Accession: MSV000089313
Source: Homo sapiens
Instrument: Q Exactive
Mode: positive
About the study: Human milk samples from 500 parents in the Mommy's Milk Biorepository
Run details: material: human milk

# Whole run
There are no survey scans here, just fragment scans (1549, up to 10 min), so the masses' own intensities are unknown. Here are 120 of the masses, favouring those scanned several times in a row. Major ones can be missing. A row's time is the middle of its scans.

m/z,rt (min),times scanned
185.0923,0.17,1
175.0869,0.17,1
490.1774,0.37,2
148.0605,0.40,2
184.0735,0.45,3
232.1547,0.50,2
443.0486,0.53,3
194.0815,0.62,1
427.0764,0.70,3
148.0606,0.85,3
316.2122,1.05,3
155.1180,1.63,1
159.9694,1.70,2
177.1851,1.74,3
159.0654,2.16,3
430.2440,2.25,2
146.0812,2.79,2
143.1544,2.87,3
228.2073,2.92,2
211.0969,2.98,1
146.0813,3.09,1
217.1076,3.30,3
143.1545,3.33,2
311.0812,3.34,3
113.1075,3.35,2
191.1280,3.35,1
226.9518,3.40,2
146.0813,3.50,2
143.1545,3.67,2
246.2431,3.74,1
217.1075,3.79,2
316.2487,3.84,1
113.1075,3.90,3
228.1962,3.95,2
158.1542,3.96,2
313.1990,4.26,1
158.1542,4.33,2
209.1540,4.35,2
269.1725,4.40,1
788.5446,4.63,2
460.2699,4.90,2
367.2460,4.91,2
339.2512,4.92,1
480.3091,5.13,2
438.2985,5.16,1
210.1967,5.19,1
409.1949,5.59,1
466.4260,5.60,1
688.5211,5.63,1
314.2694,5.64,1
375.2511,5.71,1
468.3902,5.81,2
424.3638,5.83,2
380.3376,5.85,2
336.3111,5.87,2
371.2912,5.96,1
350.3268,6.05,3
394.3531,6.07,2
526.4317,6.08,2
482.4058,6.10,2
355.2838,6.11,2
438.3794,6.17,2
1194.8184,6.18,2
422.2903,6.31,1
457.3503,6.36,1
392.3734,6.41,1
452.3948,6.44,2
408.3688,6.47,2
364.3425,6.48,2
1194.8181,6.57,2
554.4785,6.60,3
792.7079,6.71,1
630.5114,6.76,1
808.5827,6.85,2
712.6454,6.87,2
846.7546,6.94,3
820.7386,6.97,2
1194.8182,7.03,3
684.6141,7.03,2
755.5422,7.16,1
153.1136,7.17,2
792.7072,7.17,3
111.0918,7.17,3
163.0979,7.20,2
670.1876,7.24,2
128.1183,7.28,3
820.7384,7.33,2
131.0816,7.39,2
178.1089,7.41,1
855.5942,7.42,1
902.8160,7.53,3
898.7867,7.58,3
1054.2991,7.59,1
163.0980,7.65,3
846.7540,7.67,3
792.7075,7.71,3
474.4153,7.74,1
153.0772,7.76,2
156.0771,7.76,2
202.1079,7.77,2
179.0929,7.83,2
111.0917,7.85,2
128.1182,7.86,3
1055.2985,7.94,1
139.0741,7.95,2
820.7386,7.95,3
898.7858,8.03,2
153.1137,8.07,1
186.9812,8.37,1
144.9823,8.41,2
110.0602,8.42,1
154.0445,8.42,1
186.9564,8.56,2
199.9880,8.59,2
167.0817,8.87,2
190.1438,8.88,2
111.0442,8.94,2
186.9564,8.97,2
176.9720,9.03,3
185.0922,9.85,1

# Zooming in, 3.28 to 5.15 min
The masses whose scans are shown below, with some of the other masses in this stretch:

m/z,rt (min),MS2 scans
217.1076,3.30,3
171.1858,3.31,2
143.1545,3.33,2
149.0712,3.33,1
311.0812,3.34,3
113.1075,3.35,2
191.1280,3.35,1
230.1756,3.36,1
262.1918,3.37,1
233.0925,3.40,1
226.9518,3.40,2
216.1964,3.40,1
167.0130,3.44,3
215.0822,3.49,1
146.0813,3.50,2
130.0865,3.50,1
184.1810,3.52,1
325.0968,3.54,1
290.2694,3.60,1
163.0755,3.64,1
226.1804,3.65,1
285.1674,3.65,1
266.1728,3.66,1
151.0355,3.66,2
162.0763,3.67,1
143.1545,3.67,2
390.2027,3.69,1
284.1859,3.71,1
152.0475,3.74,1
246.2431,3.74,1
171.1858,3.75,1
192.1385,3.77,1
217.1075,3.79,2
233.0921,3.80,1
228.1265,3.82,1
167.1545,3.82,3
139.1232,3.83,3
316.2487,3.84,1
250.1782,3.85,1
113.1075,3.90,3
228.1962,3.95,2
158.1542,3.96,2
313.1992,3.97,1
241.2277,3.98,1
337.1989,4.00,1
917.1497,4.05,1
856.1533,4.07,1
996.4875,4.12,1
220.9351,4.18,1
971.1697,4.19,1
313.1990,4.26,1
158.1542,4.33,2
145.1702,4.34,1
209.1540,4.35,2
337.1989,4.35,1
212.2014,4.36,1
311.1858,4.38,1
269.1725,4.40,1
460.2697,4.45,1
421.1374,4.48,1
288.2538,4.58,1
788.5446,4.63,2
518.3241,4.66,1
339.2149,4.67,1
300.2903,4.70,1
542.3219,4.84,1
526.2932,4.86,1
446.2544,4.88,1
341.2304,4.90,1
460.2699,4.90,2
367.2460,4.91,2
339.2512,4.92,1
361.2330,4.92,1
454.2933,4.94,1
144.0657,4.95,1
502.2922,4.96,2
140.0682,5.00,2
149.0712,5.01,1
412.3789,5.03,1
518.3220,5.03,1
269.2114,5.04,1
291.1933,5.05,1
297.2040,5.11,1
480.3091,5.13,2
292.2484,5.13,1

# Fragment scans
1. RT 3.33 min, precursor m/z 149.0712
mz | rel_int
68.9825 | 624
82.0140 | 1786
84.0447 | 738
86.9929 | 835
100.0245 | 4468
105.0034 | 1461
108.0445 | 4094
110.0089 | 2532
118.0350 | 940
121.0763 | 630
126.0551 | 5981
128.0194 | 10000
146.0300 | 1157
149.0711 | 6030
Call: Composition C8H9N2O+; not identified further. A better scan would help confirm this. Some main peaks are unassigned, so the spectrum may be mixed.

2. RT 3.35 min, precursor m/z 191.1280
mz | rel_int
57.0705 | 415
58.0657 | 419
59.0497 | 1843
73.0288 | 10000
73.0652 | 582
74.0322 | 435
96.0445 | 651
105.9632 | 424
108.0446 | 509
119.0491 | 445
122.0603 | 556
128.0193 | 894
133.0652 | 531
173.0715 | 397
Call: C9H19O4+; most likely C9H18O4 as [M+H]+. No structure assigned.
Possible structures for C9H18O4 [M+H]+ (probability): 2-(2-butoxyethoxy)ethyl formate, CCCCOCCOCCOC=O (0.14); other (0.86)
Fragment ions: 57.0705 = C4H9+; 59.0497 = C3H7O+; 73.0288 = C3H5O2+; 73.0652 = C4H9O+

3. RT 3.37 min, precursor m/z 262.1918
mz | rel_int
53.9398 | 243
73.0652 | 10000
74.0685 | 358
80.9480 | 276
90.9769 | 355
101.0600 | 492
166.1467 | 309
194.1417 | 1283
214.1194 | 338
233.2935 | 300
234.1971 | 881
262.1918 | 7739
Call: Tentative composition C15H24N3O+.
Fragment ions: 73.0652 = C4H9O+; 194.1417 = C11H18N2O+•; 234.1971 = C14H24N3+ (loss of CO); 262.1918 = C15H24N3O+ precursor

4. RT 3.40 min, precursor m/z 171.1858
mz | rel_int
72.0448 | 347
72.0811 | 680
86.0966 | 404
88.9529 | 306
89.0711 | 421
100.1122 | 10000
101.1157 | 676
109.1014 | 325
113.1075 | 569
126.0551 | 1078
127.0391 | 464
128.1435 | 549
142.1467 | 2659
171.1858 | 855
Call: C10H23N2+; most likely C10H22N2 as [M+H]+. No structure assigned.
Fragment ions: 72.0811 = C4H10N+ (loss of C6H13N); 86.0966 = C5H12N+ (loss of C5H11N); 100.1122 = C6H14N+ (loss of C4H9N); 113.1075 = C6H13N2+ (loss of C4H10); 128.1435 = C8H18N+ (loss of C2H5N); 171.1858 = C10H23N2+ precursor

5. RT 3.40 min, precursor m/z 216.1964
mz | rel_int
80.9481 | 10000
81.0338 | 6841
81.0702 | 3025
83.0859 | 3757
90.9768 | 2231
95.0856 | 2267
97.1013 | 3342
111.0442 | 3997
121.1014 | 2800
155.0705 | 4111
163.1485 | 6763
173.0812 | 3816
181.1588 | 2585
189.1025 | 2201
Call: Tentative composition C12H26NO2+.
Fragment ions: 81.0338 = C5H5O+; 81.0702 = C6H9+; 83.0859 = C6H11+; 95.0856 = C7H11+; 97.1013 = C7H13+; 121.1014 = C9H13+; 163.1485 = C12H19+ (loss of 2 H2O + NH3); 181.1588 = C12H21O+ (loss of H2O + NH3)

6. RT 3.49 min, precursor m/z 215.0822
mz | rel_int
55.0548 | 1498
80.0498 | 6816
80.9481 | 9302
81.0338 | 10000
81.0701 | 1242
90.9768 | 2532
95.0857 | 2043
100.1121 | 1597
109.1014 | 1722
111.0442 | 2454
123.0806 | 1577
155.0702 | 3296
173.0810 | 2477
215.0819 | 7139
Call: Composition C12H11N2O2+; not identified further. A better scan would help confirm this.

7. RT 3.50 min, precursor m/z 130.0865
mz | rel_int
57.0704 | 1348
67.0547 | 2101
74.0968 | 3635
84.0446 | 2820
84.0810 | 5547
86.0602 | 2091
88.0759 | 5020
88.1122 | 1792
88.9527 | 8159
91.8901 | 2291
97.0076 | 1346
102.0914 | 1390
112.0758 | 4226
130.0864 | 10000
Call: Composition C6H12NO2+; not identified further. May be an in-source fragment.
Fragment ions: 57.0704 = C4H9+ (loss of C2H3NO2); 67.0547 = C5H7+ (loss of CH5NO2); 74.0968 = C4H12N+ (loss of C2O2); 84.0446 = C4H6NO+ (loss of C2H6O); 84.0810 = C5H10N+ (loss of CH2O2); 86.0602 = C4H8NO+ (loss of C2H4O); 88.0759 = C4H10NO+ (loss of C2H2O); 102.0914 = C5H12NO+ (loss of CO); 112.0758 = C6H10NO+ (loss of H2O); 130.0864 = C6H12NO2+ precursor

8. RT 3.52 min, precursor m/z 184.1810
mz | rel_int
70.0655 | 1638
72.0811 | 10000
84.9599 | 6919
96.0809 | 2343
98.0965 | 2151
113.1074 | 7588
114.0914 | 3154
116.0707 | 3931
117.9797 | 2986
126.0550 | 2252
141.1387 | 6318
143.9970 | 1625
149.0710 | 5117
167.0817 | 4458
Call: Tentative composition C10H22N3+. Some main peaks are unassigned, so the spectrum may be mixed.

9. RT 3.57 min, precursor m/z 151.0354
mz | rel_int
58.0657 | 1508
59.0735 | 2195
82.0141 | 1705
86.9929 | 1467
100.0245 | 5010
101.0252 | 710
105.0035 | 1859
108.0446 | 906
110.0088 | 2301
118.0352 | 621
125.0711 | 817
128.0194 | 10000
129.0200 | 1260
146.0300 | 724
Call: Reads as magnesium adduct ion (MgC5H7N2O2+). A better scan would help confirm this.

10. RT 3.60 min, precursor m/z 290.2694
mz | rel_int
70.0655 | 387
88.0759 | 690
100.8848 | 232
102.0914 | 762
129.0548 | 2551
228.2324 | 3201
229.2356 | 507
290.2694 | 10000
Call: [M+H]+ of C16H35NO3; a weak lead is 2-[decyl-[2-(2-hydroxyethoxy)ethyl]amino]ethanol, CCCCCCCCCCN(CCO)CCOCCO or something close to it.
Fragment ions: 70.0655 = C4H8N+; 88.0759 = C4H10NO+; 102.0914 = C5H12NO+; 228.2324 = C14H30NO+ (loss of C2H6O2); 290.2694 = C16H36NO3+ precursor

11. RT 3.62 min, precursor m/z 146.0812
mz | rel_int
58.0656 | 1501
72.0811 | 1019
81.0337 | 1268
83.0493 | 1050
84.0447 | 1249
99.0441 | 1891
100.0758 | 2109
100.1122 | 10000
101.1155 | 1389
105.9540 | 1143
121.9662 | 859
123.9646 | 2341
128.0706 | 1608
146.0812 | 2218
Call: Tentative composition C6H12NO3+.

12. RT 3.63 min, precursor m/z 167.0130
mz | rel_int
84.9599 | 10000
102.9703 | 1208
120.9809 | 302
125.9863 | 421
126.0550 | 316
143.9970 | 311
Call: Reads as calcium adduct ion (CaC5H7N2O2+).

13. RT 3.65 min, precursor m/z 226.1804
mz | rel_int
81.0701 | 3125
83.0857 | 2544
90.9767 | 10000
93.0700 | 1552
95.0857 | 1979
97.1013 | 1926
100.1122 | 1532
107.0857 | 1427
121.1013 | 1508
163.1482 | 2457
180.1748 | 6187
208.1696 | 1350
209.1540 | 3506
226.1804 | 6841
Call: Tentative composition C13H24NO2+.
Fragment ions: 81.0701 = C6H9+; 83.0857 = C6H11+; 93.0700 = C7H9+; 95.0857 = C7H11+; 97.1013 = C7H13+; 100.1122 = C6H14N+; 107.0857 = C8H11+; 121.1013 = C9H13+; 163.1482 = C12H19+ (loss of CH5NO2); 180.1748 = C12H22N+ (loss of CH2O2); 208.1696 = C13H22NO+ (loss of H2O); 209.1540 = C13H21O2+ (loss of NH3); 226.1804 = C13H24NO2+ precursor

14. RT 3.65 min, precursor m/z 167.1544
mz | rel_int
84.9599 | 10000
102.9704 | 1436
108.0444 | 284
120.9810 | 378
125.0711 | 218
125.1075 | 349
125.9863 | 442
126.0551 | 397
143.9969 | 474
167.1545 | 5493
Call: Tentative composition C10H19N2+. This ion alone may not settle the call. Some main peaks are unassigned, so the spectrum may be mixed.

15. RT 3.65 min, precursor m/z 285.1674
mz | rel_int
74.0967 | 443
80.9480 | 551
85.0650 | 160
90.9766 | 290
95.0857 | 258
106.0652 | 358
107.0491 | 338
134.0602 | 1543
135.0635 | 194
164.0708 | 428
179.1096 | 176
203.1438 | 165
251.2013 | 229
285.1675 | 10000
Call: Small ions: 106.0652 C7H8N+, 95.0857 C7H11+, 85.0650 C5H9O+, 74.0967 C4H12N+.

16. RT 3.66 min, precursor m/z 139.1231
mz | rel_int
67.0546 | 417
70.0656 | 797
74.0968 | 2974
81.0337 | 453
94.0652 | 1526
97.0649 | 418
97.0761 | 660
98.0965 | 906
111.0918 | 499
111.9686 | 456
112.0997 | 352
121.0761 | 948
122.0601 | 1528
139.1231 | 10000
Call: Tentative composition C8H15N2+.
Fragment ions: 67.0546 = C5H7+ (loss of C3H8N2); 70.0656 = C4H8N+ (loss of C4H7N); 74.0968 = C4H12N+ (loss of C4H3N); 94.0652 = C6H8N+ (loss of C2H7N); 97.0761 = C5H9N2+ (loss of C3H6); 98.0965 = C6H12N+ (loss of C2H3N); 111.0918 = C6H11N2+ (loss of C2H4); 139.1231 = C8H15N2+ precursor

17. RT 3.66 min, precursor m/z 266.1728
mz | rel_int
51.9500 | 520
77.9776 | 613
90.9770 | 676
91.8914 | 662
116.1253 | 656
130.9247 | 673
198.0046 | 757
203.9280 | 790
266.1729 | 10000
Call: Tentative composition C13H25NNaO3+. This ion alone may not settle the call.

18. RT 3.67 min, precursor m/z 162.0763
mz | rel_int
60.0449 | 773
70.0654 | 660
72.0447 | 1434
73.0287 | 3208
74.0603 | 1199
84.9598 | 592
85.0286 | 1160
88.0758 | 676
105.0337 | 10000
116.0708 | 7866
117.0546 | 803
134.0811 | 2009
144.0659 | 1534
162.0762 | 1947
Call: C6H12NO4+; most likely C6H11NO4 as [M+H]+. No structure assigned.
Fragment ions: 60.0449 = C2H6NO+; 70.0654 = C4H8N+ (loss of C2H4O4); 72.0447 = C3H6NO+ (loss of C3H6O3); 73.0287 = C3H5O2+ (loss of C3H7NO2); 74.0603 = C3H8NO+ (loss of C3H4O3); 85.0286 = C4H5O2+ (loss of C2H7NO2); 88.0758 = C4H10NO+ (loss of C2H2O3); 116.0708 = C5H10NO2+ (loss of CH2O2); 117.0546 = C5H9O3+ (loss of CH3NO); 134.0811 = C5H12NO3+ (loss of CO); 144.0659 = C6H10NO3+ (loss of H2O); 162.0762 = C6H12NO4+ precursor

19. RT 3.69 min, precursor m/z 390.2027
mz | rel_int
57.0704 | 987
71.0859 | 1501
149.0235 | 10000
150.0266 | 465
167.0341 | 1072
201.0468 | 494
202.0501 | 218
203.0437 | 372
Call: Small ions: 71.0859 C5H11+, 57.0704 C4H9+.

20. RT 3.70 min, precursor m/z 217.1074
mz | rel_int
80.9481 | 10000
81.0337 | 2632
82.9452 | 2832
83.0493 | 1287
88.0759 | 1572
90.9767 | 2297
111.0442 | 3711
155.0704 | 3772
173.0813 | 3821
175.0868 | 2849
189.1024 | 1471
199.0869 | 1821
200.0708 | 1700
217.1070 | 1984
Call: Tentative composition C10H17O5+. The call may need more than this one scan. Some main peaks are unassigned, so the spectrum may be mixed.

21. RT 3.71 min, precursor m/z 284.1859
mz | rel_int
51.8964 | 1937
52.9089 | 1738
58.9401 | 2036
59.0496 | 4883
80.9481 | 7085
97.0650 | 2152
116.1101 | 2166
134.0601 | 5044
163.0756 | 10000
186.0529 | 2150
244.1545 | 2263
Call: Tentative composition C15H26NO4+. Some main peaks are unassigned, so the spectrum may be mixed.

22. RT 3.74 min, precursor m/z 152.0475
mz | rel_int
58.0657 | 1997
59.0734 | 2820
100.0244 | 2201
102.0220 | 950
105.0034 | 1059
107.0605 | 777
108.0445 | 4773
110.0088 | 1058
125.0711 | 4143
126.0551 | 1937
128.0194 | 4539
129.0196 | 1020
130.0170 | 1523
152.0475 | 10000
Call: Composition C6H11KNO+; not identified further. This ion alone may not settle the call. Some main peaks are unassigned, so the spectrum may be mixed.

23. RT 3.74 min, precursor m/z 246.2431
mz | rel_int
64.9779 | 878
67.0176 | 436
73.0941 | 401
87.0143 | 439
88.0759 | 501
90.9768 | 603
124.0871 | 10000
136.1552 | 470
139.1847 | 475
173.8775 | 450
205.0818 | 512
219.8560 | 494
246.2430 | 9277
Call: Tentative composition C14H32NO2+.

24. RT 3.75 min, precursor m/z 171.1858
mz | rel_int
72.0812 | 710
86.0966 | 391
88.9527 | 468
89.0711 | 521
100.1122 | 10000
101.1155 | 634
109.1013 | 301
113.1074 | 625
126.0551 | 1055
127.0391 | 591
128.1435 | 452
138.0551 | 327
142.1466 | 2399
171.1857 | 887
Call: C10H23N2+; most likely C10H22N2 as [M+H]+. No structure assigned.
Fragment ions: 72.0812 = C4H10N+ (loss of C6H13N); 100.1122 = C6H14N+ (loss of C4H9N); 113.1074 = C6H13N2+ (loss of C4H10); 128.1435 = C8H18N+ (loss of C2H5N); 171.1857 = C10H23N2+ precursor

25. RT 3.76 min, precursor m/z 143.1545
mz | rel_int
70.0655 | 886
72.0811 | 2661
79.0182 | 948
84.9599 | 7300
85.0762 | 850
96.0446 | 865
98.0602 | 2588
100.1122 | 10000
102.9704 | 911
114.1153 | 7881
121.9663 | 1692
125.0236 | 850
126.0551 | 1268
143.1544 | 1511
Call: C8H19N2+; most likely C8H18N2 as [M+H]+. No structure assigned.
Fragment ions: 70.0655 = C4H8N+ (loss of C4H11N); 72.0811 = C4H10N+ (loss of C4H9N); 85.0762 = C4H9N2+ (loss of C4H10); 100.1122 = C6H14N+ (loss of C2H5N); 143.1544 = C8H19N2+ precursor

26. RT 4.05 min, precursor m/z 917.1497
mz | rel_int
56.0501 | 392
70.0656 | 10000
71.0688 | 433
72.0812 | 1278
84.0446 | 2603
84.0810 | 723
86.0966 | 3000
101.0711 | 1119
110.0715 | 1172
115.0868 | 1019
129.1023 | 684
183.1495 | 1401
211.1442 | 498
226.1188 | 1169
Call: Small ions: 129.1023 C6H13N2O+, 115.0868 C5H11N2O+, 110.0715 C5H8N3+, 101.0711 C4H9N2O+, 86.0966 C5H12N+, 84.0810 C5H10N+, 84.0446 C4H6NO+, 72.0812 C4H10N+, 70.0656 C4H8N+.

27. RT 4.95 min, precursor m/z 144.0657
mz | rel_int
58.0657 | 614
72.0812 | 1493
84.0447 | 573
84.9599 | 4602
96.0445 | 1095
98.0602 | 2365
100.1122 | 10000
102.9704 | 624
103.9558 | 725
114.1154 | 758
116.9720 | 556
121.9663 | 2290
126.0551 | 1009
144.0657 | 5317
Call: Composition C6H10NO3+; not identified further. This ion alone may not settle the call. Some main peaks are unassigned, so the spectrum may be mixed.

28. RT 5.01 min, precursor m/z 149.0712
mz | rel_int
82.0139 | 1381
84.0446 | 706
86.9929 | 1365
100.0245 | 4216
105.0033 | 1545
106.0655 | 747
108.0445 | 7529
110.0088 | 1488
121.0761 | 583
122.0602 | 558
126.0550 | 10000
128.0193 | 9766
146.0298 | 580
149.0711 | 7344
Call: Tentative composition C8H9N2O+. Some main peaks are unassigned, so the spectrum may be mixed.

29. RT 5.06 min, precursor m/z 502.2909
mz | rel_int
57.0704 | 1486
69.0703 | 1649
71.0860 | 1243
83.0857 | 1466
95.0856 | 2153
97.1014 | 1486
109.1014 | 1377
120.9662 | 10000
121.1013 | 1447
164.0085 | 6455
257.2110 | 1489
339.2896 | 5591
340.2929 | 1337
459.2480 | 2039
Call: Composition C23H46NNaO7P+; not identified further. Likely class: Glycerophospholipids.
Fragment ions: 57.0704 = C4H9+; 69.0703 = C5H9+; 71.0860 = C5H11+; 83.0857 = C6H11+; 95.0856 = C7H11+; 97.1014 = C7H13+; 109.1014 = C8H13+; 121.1013 = C9H13+; 164.0085 = C2H8NNaO4P+; 257.2110 = C15H29O3+; 339.2896 = C21H39O3+; 459.2480 = C21H41NaO7P+ (loss of C2H5N)

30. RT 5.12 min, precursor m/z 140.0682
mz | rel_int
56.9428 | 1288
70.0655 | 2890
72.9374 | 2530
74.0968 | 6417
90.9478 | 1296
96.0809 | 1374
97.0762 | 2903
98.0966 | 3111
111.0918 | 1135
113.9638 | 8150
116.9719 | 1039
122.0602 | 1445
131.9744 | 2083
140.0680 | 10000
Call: Small ions: 70.0655 C4H8N+.

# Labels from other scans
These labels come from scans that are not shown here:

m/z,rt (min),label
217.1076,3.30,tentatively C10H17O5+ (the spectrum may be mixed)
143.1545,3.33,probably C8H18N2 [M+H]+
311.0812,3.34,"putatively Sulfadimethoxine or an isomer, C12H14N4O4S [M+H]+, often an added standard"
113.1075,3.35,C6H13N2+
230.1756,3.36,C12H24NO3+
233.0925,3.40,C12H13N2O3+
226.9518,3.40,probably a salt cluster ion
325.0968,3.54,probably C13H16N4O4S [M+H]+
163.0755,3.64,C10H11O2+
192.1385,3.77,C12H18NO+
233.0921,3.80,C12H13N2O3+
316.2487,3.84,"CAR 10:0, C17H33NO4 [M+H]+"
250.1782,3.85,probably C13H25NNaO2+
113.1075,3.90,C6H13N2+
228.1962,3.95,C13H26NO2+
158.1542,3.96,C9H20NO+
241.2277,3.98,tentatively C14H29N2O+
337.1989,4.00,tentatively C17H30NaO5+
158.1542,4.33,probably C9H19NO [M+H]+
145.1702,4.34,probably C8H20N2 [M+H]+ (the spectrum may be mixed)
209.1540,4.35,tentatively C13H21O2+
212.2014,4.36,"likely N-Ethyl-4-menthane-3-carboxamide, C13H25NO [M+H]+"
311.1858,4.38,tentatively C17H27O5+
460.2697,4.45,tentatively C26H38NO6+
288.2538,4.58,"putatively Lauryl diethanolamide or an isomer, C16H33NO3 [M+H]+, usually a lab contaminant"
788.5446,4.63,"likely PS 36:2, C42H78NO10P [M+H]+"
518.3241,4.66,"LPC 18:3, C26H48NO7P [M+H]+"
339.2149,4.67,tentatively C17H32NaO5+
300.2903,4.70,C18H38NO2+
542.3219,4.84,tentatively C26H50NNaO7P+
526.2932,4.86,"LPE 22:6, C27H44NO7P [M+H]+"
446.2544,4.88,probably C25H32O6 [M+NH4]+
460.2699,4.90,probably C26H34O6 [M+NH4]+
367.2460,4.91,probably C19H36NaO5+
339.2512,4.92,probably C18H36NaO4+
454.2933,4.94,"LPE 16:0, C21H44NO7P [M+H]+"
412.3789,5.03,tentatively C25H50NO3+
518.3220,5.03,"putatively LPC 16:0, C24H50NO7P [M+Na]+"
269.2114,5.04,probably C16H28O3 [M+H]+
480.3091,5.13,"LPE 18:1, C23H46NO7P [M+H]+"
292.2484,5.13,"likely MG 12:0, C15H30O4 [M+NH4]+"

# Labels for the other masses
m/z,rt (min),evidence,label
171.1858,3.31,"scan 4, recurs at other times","probably C10H22N2 [M+H]+ (perhaps background, or a peak's tail)"
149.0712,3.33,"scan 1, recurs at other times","probably C8H9N2O+ (the spectrum may be mixed) (perhaps background, or a peak's tail)"
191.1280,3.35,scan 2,probably C9H18O4 [M+H]+
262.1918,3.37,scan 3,tentatively C15H24N3O+
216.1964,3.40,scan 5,tentatively C12H26NO2+
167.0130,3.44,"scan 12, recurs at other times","probably a calcium adduct ion (perhaps background, or a peak's tail)"
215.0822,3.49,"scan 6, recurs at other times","probably C12H11N2O2+ (perhaps background, or a peak's tail)"
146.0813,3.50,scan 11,tentatively C6H12NO3+
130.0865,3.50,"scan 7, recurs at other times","C6H12NO2+ (perhaps background, or a peak's tail)"
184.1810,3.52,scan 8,tentatively C10H22N3+ (the spectrum may be mixed)
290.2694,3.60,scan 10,"tentatively 2-[decyl-[2-(2-hydroxyethoxy)ethyl]amino]ethanol or an isomer, C16H35NO3 [M+H]+, usually a lab contaminant"
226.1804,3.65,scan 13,tentatively C13H24NO2+
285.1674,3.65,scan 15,no label
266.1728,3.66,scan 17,tentatively C13H25NNaO3+
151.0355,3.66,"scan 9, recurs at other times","probably a magnesium adduct ion (perhaps background, or a peak's tail)"
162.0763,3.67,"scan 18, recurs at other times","probably C6H11NO4 [M+H]+ (perhaps background, or a peak's tail)"
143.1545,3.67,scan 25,probably C8H18N2 [M+H]+
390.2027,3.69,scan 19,no label
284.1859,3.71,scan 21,tentatively C15H26NO4+ (the spectrum may be mixed)
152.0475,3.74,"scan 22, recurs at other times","probably C6H11KNO+ (the spectrum may be mixed) (perhaps background, or a peak's tail)"
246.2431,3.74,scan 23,tentatively C14H32NO2+
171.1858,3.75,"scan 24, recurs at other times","probably C10H22N2 [M+H]+ (perhaps background, or a peak's tail)"
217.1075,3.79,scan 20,tentatively C10H17O5+ (the spectrum may be mixed)
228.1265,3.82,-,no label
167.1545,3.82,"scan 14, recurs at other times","tentatively C10H19N2+ (the spectrum may be mixed) (perhaps background, or a peak's tail)"
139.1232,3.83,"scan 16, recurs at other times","tentatively C8H15N2+ (perhaps background, or a peak's tail)"
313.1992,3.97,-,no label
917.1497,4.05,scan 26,no label
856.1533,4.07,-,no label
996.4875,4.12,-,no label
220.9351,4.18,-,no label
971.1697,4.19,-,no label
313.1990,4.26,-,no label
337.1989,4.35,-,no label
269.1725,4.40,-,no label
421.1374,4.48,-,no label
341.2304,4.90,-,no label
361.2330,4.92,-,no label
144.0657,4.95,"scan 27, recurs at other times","probably C6H10NO3+ (the spectrum may be mixed) (perhaps background, or a peak's tail)"
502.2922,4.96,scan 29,C23H46NNaO7P+
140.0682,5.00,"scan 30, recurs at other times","no label (perhaps background, or a peak's tail)"
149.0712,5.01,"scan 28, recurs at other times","tentatively C8H9N2O+ (the spectrum may be mixed) (perhaps background, or a peak's tail)"
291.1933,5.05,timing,probably [M+Na]+ of the molecule that gives 269.2114 (C16H28O3)
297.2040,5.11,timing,probably [M+Na]+ of the molecule that gives 292.2484 (likely MG 12:0)

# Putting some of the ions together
- At 5.04 min, 2 masses probably come from one molecule, C16H28O3: 269.2114 [M+H]+ and 291.1933 [M+Na]+.
- At 5.13 min, 2 masses probably come from one molecule, likely MG 12:0 (C15H30O4): 292.2484 [M+NH4]+ and 297.2040 [M+Na]+.